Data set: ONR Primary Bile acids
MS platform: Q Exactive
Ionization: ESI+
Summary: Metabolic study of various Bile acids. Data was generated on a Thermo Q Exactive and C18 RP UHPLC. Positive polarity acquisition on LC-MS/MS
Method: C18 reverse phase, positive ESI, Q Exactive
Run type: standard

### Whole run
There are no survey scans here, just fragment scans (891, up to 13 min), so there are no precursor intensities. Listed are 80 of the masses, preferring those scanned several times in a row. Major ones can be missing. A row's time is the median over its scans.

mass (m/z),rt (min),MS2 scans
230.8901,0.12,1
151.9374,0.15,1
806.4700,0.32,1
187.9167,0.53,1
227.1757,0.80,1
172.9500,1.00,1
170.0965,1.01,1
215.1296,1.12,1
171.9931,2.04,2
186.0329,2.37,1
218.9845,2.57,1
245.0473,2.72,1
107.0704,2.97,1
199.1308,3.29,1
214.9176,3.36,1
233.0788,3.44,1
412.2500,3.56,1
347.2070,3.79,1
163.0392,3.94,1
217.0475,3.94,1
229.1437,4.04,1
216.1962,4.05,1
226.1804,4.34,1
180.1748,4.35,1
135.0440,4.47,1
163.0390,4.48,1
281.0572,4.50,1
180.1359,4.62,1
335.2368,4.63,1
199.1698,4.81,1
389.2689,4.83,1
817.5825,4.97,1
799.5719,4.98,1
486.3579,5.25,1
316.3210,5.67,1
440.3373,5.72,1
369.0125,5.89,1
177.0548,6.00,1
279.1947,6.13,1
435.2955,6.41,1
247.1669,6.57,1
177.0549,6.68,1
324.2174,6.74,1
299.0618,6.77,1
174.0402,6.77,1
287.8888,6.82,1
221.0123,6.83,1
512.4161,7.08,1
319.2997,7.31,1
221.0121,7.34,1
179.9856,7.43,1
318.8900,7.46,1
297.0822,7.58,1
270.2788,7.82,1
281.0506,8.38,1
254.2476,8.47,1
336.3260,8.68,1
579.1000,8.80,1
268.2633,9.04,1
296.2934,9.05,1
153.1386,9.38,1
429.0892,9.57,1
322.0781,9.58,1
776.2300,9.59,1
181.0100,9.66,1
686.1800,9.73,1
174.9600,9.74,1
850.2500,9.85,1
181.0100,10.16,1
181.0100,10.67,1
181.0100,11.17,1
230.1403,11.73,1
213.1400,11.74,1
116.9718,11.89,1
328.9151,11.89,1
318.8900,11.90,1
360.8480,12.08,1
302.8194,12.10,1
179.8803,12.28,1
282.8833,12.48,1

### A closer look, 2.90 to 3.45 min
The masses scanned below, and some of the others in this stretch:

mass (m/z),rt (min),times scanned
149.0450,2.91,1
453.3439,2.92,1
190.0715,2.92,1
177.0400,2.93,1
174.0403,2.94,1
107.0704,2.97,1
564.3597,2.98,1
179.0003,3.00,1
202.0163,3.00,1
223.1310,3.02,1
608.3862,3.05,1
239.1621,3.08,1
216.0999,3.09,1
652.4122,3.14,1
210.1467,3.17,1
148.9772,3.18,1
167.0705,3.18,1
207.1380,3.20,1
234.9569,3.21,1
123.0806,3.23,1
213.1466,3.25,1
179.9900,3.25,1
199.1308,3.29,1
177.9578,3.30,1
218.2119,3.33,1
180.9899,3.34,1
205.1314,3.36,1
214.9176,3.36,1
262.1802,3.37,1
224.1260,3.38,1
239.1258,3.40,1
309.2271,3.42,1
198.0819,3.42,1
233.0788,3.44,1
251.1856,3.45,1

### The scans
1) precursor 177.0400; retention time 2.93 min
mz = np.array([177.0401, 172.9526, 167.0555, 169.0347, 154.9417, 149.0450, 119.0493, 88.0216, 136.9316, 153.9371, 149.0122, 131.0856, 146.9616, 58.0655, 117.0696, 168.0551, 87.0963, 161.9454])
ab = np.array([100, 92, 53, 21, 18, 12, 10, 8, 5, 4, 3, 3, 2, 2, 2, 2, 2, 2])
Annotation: Reads as siloxane background ion. This scan alone may not settle the call.

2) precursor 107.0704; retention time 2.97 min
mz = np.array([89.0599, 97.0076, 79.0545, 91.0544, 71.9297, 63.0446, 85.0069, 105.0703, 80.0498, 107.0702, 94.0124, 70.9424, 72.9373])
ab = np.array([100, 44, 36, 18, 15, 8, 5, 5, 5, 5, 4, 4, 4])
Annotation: Best ion formula, uncertain: C4H11O3+. This spectrum alone may not be enough to confirm it.

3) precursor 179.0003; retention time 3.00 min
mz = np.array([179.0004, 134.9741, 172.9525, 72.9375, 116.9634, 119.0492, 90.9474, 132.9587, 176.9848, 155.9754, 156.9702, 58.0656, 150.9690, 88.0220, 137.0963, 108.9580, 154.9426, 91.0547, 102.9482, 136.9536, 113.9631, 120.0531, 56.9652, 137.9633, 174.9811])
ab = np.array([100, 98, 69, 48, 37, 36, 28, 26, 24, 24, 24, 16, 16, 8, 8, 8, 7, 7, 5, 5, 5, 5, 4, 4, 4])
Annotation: Reads as inorganic or metal-containing ion.

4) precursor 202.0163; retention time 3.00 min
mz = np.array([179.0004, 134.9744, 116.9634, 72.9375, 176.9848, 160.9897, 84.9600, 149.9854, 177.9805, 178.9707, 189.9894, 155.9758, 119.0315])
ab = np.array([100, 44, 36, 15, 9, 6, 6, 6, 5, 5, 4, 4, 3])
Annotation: Reads as inorganic or metal-containing ion.

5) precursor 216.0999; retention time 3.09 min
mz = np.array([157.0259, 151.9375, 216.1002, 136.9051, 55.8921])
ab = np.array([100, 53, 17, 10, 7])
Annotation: Ion C11H15NNaO2+, likely [M+Na]+ of C11H15NO2; structure open.
Peak assignments: 157.0259 C8H6NaO2+; 216.1002 C11H15NNaO2+ (precursor)

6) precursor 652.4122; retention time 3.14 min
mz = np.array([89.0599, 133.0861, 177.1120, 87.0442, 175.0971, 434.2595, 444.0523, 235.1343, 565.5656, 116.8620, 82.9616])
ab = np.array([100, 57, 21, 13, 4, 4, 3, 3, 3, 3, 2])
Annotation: Likely HO-PEG14-OH, OCCOCCOCCOCCOCCOCCOCCOCCOCCOCCOCCOCCOCCOCCO (C28H58O15, [M+NH4]+). Class: Organooxygen compounds.
Peak assignments: 87.0442 C4H7O2+; 89.0599 C4H9O2+ (piece *CCOCCO); 133.0861 C6H13O3+ (piece *CCOCCOCCO); 175.0971 C8H15O4+; 177.1120 C8H17O4+ (piece *CCOCCOCCOCCO)
Candidates for C28H58O15 [M+NH4]+, with the chance of each: HO-PEG14-OH, OCCOCCOCCOCCOCCOCCOCCOCCOCCOCCOCCOCCOCCOCCO 0.85; other 0.15

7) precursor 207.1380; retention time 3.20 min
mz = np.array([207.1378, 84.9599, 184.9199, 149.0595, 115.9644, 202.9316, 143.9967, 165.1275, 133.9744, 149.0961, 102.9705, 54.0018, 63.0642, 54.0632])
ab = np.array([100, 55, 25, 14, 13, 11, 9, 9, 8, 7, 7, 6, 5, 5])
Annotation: Best ion formula, uncertain: C13H19O2+. This spectrum alone may not be enough to confirm it.

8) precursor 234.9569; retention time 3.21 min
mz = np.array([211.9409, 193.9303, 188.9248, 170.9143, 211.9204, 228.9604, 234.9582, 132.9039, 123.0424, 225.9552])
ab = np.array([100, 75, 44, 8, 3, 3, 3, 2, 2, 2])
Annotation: Reads as inorganic or metal-containing ion.

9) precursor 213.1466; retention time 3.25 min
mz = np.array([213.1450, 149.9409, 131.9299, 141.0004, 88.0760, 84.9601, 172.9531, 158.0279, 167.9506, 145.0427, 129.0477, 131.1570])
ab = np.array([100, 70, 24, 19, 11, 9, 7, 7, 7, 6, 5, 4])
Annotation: Reads as inorganic or metal-containing ion. This scan alone may not settle the call.

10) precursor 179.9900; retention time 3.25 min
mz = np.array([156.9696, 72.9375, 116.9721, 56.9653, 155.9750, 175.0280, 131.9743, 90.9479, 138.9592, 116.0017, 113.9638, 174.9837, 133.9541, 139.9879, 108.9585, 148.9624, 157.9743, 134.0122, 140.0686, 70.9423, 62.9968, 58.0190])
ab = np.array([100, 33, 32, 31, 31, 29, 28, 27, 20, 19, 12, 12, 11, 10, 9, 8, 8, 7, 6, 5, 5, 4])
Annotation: Reads as inorganic or metal-containing ion.

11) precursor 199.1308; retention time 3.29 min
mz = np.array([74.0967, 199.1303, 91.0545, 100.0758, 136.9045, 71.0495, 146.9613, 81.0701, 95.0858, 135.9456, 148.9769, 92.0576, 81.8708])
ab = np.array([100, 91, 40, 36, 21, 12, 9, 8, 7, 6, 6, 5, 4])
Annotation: No confident match or formula.

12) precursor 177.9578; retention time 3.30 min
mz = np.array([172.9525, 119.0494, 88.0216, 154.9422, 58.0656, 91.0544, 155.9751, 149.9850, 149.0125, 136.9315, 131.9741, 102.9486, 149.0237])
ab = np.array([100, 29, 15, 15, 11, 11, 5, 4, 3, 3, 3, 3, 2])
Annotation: Unassigned.

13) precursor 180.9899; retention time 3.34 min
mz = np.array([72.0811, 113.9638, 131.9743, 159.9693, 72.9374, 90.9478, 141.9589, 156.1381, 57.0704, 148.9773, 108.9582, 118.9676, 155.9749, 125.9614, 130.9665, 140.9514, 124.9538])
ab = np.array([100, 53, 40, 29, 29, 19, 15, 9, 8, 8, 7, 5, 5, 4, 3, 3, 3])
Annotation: Reads as inorganic or metal-containing ion. This scan alone may not settle the call.

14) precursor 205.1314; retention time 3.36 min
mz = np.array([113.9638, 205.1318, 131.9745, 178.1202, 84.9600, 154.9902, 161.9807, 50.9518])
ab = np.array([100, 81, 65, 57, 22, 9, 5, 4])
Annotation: Best ion formula, uncertain: C10H18N2NaO+. This scan alone may not settle the call. Much of the strong signal is not assigned to this ion.

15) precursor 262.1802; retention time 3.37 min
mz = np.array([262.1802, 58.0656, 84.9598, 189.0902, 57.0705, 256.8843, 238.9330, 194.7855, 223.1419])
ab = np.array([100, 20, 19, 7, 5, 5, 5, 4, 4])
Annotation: The ion is C16H24NO2+. This scan alone may not settle the call.

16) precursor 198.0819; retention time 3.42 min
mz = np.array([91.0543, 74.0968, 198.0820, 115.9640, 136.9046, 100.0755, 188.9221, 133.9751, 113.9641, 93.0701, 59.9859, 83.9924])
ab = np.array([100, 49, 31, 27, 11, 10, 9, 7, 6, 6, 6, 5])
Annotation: No annotation.

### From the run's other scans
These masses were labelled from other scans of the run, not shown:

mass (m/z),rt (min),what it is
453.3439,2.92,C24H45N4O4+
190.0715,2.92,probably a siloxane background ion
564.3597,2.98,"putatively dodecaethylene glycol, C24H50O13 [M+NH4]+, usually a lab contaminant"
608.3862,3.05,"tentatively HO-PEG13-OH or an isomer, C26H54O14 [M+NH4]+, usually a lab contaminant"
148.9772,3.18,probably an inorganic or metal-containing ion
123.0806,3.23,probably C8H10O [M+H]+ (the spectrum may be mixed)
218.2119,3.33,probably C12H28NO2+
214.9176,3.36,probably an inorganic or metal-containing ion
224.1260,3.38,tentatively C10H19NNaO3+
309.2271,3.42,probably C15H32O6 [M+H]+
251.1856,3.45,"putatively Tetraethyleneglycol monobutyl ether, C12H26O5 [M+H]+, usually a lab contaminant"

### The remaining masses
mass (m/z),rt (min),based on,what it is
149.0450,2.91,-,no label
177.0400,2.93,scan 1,probably a siloxane background ion
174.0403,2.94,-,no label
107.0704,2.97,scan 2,tentatively C4H11O3+
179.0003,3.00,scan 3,probably an inorganic or metal-containing ion
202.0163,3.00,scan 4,probably an inorganic or metal-containing ion
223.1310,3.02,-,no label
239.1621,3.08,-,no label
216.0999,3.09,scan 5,probably C11H15NO2 [M+Na]+
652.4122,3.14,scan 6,"likely HO-PEG14-OH, C28H58O15 [M+NH4]+, usually a lab contaminant"
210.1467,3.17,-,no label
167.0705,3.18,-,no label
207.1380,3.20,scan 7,tentatively C13H19O2+
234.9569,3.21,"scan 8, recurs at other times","probably an inorganic or metal-containing ion (perhaps background, or a peak's tail)"
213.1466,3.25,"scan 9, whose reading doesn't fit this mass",no label
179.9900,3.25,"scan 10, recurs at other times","probably an inorganic or metal-containing ion (perhaps background, or a peak's tail)"
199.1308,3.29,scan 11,no label
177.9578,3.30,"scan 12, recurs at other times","no label (perhaps background, or a peak's tail)"
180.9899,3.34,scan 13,probably an inorganic or metal-containing ion
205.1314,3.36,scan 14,tentatively C10H18N2NaO+ (the spectrum may be mixed)
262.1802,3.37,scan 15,probably C16H24NO2+
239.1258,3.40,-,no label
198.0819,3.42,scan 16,no label
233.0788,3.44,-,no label